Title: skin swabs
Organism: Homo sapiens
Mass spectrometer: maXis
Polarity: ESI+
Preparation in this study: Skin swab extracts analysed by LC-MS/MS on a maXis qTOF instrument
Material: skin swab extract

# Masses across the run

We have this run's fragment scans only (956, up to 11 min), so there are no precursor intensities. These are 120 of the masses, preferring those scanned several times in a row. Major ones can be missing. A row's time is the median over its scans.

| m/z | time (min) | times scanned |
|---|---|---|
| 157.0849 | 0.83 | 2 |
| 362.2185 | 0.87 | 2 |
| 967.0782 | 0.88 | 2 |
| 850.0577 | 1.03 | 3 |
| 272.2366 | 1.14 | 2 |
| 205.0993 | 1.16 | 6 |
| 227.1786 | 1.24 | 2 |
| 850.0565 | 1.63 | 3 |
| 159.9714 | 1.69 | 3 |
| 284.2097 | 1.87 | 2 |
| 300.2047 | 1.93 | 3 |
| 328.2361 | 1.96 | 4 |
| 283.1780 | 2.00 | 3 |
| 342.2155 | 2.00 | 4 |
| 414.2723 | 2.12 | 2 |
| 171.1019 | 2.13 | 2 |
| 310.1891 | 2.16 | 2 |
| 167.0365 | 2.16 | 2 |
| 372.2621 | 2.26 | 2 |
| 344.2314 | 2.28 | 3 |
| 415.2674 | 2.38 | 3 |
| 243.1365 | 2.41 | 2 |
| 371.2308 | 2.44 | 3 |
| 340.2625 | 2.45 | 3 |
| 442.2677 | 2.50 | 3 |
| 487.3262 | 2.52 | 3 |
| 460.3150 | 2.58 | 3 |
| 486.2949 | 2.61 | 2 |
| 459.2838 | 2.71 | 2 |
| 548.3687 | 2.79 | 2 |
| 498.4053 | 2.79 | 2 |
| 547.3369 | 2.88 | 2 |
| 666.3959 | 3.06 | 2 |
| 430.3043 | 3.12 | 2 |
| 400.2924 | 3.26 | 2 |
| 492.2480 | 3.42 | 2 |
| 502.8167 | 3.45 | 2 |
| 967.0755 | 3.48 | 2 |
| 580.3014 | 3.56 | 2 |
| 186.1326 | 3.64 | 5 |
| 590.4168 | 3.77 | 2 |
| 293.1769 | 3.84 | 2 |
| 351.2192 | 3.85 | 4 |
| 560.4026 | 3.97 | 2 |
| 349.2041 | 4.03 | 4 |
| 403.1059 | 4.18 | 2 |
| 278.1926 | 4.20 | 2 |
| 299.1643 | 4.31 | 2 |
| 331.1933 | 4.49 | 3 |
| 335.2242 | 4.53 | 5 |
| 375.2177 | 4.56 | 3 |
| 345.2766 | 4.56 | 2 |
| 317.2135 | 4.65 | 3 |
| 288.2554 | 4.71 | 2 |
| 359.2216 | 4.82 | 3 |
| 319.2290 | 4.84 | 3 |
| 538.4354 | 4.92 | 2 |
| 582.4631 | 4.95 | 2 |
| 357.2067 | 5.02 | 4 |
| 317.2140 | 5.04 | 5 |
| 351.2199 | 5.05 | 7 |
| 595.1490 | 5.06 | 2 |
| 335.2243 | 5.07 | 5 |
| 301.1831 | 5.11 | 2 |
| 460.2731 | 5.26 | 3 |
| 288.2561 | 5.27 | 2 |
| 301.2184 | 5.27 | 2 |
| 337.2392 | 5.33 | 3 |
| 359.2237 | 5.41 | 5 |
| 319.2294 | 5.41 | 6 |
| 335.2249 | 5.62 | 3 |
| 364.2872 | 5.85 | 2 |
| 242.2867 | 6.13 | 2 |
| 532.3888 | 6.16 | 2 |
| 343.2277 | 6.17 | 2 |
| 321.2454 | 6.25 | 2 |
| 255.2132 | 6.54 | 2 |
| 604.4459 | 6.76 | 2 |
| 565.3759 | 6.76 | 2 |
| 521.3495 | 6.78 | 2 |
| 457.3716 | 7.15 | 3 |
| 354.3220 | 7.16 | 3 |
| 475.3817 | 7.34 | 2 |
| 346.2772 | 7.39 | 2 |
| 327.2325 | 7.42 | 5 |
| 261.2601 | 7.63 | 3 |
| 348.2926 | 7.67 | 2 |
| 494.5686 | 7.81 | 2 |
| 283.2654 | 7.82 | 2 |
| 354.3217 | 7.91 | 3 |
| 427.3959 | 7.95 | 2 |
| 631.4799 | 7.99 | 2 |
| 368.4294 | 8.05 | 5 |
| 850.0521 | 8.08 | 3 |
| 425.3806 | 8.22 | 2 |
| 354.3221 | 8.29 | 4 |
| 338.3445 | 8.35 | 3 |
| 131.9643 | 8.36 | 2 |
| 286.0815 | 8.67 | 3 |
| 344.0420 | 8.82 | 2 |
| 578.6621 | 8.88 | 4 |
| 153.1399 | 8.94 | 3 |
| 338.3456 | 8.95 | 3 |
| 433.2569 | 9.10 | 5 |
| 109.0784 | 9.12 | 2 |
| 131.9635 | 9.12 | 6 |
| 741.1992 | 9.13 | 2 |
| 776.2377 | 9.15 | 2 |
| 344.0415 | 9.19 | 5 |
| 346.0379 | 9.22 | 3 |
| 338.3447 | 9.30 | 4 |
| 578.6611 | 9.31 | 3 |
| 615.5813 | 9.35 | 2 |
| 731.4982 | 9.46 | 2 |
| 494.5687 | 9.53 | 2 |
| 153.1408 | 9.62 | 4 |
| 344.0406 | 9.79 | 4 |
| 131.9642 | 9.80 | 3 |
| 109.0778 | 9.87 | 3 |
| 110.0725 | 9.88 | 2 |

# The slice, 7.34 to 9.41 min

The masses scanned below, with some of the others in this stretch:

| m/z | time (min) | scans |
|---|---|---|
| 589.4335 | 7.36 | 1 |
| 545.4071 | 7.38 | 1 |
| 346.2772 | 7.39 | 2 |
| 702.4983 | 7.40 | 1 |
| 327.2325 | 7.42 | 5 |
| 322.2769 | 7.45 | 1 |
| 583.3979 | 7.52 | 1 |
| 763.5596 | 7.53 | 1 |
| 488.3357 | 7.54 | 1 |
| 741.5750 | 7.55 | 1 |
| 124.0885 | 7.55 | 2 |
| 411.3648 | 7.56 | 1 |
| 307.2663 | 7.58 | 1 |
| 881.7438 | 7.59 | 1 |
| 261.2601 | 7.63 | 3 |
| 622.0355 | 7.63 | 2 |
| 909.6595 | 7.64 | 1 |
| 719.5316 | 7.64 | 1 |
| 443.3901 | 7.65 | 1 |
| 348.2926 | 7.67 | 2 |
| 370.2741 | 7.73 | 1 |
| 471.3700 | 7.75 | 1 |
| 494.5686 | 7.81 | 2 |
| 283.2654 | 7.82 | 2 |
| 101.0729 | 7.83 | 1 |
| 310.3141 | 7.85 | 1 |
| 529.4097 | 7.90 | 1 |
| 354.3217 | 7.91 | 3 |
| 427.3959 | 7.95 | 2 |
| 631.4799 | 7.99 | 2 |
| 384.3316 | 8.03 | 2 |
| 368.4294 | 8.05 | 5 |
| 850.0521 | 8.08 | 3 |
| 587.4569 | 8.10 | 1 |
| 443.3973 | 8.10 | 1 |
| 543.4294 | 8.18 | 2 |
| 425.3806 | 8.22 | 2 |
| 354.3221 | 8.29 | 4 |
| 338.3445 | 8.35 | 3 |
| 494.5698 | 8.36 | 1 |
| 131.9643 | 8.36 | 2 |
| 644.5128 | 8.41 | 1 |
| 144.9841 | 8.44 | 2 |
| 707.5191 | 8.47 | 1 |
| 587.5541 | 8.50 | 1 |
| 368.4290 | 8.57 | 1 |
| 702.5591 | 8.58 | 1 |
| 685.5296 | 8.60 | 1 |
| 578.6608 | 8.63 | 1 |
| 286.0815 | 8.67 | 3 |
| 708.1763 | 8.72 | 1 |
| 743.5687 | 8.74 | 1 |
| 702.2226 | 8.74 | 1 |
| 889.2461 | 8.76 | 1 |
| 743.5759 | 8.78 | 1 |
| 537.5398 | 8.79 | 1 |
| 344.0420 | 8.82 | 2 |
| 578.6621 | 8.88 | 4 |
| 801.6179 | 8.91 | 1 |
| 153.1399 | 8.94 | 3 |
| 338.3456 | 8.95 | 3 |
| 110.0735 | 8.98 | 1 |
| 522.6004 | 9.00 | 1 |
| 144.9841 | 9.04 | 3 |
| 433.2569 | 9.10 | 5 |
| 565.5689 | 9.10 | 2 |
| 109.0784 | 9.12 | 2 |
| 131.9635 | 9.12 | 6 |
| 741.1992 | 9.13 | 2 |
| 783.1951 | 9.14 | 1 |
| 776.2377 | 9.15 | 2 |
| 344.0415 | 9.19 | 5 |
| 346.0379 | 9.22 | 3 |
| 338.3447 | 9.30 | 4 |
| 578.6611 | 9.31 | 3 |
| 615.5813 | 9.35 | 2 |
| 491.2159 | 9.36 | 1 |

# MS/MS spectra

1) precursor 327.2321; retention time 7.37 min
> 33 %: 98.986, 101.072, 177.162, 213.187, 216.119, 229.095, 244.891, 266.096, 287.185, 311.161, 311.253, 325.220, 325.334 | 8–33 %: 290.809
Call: Ion formula C20H32NaO2+; adduct and structure open. This ion alone may not settle the call. Much of the strong signal is not assigned to this ion.

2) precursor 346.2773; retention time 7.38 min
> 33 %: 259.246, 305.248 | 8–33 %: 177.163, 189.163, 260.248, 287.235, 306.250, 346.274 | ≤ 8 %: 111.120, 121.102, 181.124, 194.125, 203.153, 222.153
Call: Tentative composition C22H36NO2+. (p = 0.65).
Peak formulas, by exact mass:
  m/z 346.274 precursor
  m/z 305.248 C20H33O2+ loss of C2H3N
  m/z 287.235 C20H31O+ loss of C2H5NO
  m/z 189.163 C14H21+
  m/z 181.124 C11H17O2+
  m/z 177.163 C13H21+
  m/z 121.102 C9H13+

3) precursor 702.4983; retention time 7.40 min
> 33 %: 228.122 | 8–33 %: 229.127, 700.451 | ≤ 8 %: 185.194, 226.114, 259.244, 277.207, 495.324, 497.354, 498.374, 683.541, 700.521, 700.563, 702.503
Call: Ranked ion formulas (unconfirmed): C38H72NO8S+, score 0.12.

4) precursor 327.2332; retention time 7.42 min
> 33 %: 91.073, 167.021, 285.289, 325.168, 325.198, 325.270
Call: Tentative composition C20H32NaO2+. This ion alone may not settle the call.

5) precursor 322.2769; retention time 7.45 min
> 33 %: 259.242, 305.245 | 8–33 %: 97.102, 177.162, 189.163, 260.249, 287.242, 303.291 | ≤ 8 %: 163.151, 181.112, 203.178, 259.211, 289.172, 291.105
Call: Tentative composition C20H36NO2+. (p = 0.64).
Peak formulas, by exact mass:
  m/z 305.245 C20H33O2+ loss of NH3
  m/z 259.242 C19H31+ loss of CH5NO2
  m/z 203.178 C15H23+
  m/z 189.163 C14H21+
  m/z 177.162 C13H21+
  m/z 97.102 C7H13+

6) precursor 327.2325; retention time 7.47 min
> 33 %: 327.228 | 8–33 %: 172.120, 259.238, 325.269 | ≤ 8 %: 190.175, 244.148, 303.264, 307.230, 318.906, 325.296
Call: Tentative composition C20H32NaO2+. This ion alone may not settle the call.

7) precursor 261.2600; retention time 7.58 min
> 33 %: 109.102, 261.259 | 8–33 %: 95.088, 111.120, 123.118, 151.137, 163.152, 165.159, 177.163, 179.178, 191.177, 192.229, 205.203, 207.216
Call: Ion formula C19H33+; adduct and structure open. This scan alone may not settle the call. Much of the strong signal is not assigned to this ion.

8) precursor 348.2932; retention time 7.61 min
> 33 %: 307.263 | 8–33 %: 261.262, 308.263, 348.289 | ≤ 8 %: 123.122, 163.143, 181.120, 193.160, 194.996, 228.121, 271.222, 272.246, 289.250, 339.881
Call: Ranked ion formulas (unconfirmed): C22H38NO2+, score 0.23.

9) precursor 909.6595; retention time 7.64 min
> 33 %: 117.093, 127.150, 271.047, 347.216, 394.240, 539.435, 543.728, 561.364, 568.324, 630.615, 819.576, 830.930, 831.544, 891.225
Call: Low-mass fragments fit 127.150 C9H19+, 117.093 C6H13O2+.

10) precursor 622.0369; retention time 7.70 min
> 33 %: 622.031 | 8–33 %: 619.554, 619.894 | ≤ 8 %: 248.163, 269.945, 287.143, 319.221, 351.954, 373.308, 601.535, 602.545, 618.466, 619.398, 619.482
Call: No annotation.

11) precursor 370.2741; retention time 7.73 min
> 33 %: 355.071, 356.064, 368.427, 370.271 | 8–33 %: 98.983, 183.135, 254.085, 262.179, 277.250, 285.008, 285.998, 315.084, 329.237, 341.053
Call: Tentative composition C22H37NNaO2+. This ion alone may not settle the call. Much of the strong signal is not assigned to this ion.

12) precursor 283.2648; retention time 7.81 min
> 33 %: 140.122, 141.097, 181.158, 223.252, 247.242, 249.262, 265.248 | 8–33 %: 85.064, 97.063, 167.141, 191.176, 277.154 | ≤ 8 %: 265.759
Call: Ion formula C18H35O2+; adduct and structure open. This scan alone may not settle the call. Much of the strong signal is not assigned to this ion.

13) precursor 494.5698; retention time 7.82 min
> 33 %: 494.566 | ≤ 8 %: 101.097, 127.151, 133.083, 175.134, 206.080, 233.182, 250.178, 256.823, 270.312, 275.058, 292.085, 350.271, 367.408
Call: Tentative composition C34H72N+. This scan alone may not settle the call.

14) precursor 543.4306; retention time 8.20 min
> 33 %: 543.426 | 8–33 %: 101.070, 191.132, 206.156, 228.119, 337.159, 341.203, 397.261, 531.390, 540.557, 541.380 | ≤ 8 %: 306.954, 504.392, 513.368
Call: Low-mass fragments fit 101.070 C4H9N2O+.

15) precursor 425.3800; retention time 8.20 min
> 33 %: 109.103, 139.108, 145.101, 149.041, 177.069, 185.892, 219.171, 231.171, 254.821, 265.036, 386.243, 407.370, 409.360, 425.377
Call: Ion formula C30H49O+; adduct and structure open. This scan alone may not settle the call.

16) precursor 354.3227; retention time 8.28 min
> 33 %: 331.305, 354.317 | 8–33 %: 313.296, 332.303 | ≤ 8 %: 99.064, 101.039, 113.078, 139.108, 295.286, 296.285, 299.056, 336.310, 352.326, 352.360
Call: Mass differences fit H2O to 336.310.

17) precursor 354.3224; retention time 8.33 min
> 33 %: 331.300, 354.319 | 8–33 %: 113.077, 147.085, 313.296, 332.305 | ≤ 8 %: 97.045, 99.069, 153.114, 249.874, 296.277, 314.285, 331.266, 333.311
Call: Unknown.

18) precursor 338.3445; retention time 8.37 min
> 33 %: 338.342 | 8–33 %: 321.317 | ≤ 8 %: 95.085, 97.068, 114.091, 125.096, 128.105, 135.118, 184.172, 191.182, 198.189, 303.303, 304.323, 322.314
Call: Tentative composition C22H44NO+. (p = 0.87).
Peak formulas, by exact mass:
  m/z 338.342 precursor
  m/z 322.314 C21H40NO+ loss of CH4
  m/z 321.317 C22H41O+ loss of NH3
  m/z 303.303 C22H39+ loss of H2O + NH3
  m/z 184.172 C11H22NO+
  m/z 135.118 C10H15+
  m/z 128.105 C7H14NO+
  m/z 125.096 C8H13O+
  m/z 114.091 C6H12NO+
  m/z 95.085 C7H11+

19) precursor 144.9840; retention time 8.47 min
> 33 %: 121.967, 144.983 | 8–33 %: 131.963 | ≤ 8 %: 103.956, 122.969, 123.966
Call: Tentative composition C5H2N2NaS+. This scan alone may not settle the call.

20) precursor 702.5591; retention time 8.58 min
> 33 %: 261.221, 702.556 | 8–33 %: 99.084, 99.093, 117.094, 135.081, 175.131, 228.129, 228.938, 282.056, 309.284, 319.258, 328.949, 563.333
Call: Low-mass fragments fit 99.093 C5H11N2+.

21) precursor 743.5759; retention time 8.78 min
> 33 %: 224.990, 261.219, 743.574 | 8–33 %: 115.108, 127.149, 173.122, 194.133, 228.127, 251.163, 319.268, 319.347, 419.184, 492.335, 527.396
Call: Low-mass fragments fit 127.149 C9H19+.

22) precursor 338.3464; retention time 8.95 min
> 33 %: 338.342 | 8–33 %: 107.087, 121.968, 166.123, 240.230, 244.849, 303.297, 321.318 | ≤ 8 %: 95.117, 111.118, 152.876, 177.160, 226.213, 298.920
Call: Mass differences fit NH3 to 321.318. Low-mass fragments fit 111.118 C8H15+, 107.087 C8H11+.

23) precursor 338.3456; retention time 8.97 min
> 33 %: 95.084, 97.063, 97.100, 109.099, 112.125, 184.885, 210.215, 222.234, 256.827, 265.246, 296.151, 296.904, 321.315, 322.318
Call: Tentative composition C22H44NO+. This scan alone may not settle the call.

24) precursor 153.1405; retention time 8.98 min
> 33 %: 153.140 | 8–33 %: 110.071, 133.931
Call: Ion formula C9H17N2+; adduct and structure open. This scan alone may not settle the call.

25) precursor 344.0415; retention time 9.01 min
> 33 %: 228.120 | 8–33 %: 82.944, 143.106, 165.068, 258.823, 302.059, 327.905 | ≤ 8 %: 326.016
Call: Ranked ion formulas (unconfirmed): C18H16BrFN+, score 0.16.

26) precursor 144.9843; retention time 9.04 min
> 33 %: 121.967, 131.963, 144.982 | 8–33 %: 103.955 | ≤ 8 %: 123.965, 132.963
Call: Tentative composition C5H2N2NaS+. This scan alone may not settle the call.

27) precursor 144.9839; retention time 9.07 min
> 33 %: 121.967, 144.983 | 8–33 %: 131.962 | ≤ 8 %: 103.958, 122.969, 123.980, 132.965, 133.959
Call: Reads as chromium adduct ion (CrC2H7NO3+). (p = 0.86)

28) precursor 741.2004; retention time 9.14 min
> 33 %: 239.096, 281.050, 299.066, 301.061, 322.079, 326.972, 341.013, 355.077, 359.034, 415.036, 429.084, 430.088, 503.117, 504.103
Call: Likely siloxane background ion. This scan alone may not settle the call. (p = 0.91)

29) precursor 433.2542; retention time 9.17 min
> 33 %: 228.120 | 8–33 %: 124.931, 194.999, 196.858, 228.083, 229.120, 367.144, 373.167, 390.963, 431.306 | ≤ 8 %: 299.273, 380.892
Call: Likely Dexpanthenol, CC(C)(CO)C(O)C(=O)NCCCO (C9H19NO4, [2M+Na]+). This ion alone may not settle the call. (p = 0.71).
Peak formulas, by exact mass:
  m/z 228.120 C9H19NNaO4+
  m/z 228.083 C8H15NNaO5+

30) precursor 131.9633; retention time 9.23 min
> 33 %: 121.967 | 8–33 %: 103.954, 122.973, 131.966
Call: Likely inorganic or metal-containing ion. (p = 0.80)

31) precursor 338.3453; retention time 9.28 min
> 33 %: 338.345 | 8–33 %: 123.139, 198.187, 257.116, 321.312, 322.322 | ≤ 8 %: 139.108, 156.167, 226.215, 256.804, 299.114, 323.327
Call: Tentative composition C22H44NO+. This scan alone may not settle the call.

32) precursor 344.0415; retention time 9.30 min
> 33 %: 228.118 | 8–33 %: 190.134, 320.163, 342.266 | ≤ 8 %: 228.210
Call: Ranked ion formulas (unconfirmed): C18H16BrFN+, score 0.50; C15H17BrF2NO+, score 0.50.

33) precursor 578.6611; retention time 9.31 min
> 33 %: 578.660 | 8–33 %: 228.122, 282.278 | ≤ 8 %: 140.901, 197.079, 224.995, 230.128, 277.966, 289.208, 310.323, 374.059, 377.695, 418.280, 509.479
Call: Tentative composition C40H84N+. This scan alone may not settle the call.

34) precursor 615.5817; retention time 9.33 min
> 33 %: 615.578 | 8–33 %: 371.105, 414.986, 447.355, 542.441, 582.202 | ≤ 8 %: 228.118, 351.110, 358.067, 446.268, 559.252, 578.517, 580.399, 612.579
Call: Tentative composition C38H76N2NaO2+. This ion alone may not settle the call.

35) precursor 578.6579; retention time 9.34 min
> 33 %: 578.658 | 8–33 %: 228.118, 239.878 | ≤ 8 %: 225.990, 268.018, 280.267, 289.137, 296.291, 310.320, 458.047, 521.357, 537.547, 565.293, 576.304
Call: Tentative composition C40H84N+. This scan alone may not settle the call.

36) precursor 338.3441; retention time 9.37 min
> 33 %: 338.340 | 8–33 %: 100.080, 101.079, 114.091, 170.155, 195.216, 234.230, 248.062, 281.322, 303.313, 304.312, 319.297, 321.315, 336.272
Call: Tentative composition C22H44NO+. This scan alone may not settle the call.

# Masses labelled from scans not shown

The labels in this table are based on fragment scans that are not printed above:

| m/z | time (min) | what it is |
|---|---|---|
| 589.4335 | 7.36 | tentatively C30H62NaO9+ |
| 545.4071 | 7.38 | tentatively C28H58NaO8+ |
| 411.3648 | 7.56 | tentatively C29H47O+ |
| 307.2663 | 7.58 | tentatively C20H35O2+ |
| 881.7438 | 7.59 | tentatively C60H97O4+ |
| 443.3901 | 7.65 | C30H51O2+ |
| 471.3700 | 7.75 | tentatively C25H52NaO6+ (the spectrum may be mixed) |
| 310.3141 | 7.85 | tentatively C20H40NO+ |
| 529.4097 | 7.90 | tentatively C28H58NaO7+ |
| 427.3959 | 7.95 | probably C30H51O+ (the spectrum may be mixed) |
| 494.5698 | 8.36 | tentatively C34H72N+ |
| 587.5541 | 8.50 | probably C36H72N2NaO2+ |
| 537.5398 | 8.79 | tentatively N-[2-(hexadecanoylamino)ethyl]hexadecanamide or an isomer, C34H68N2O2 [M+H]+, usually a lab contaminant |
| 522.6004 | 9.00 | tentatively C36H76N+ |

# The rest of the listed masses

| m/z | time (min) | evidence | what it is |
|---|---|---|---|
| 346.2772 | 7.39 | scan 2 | tentatively C22H36NO2+ |
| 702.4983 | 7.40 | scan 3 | unknown |
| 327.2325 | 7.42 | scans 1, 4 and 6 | probably C20H32NaO2+ (the spectrum may be mixed) |
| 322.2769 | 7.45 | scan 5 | tentatively C20H36NO2+ |
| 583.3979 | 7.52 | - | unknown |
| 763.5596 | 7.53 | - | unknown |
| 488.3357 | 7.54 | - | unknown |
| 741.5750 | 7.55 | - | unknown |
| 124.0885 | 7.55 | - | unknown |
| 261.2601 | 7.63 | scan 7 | probably C19H33+ (the spectrum may be mixed) |
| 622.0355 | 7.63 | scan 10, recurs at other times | unknown (perhaps background, or a peak's tail) |
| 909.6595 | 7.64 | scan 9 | unknown |
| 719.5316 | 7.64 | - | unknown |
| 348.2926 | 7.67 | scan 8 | unknown |
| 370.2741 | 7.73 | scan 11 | tentatively C22H37NNaO2+ (the spectrum may be mixed) |
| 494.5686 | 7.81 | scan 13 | tentatively C34H72N+ |
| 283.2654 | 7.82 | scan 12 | probably C18H35O2+ (the spectrum may be mixed) |
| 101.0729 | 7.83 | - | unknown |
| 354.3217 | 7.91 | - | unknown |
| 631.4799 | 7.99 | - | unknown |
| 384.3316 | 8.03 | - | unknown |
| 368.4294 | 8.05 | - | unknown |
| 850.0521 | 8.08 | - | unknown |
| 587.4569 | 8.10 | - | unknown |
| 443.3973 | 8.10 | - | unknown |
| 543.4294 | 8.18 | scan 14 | unknown |
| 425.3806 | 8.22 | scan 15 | probably C30H49O+ |
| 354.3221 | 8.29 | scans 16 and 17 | unknown |
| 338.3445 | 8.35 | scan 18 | tentatively C22H44NO+ |
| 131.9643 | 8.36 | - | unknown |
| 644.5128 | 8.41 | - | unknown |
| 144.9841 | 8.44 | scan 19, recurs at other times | tentatively C5H2N2NaS+ (perhaps background, or a peak's tail) |
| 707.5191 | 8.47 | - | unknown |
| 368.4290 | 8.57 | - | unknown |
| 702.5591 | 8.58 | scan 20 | unknown |
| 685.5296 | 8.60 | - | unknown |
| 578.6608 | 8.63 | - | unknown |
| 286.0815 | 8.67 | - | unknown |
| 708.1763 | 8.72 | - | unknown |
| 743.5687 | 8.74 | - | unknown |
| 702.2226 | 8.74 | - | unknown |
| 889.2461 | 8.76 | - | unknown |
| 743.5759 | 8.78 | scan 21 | unknown |
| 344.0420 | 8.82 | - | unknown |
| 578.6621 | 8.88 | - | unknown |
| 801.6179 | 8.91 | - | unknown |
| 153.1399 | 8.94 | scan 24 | probably C9H17N2+ |
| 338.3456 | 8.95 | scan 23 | tentatively C22H44NO+ |
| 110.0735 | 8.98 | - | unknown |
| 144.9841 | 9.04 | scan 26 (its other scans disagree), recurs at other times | tentatively C5H2N2NaS+ (perhaps background, or a peak's tail) |
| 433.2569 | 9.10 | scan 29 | likely Dexpanthenol, C9H19NO4 [2M+Na]+ |
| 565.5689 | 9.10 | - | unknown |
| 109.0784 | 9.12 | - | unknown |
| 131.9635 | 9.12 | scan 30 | probably an inorganic or metal-containing ion |
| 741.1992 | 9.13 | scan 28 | probably a siloxane background ion |
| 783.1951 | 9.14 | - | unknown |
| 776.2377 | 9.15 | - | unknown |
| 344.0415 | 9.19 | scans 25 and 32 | unknown |
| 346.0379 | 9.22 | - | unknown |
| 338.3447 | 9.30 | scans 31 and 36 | tentatively C22H44NO+ |
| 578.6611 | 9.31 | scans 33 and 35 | tentatively C40H84N+ |
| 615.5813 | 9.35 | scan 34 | tentatively C38H76N2NaO2+ |
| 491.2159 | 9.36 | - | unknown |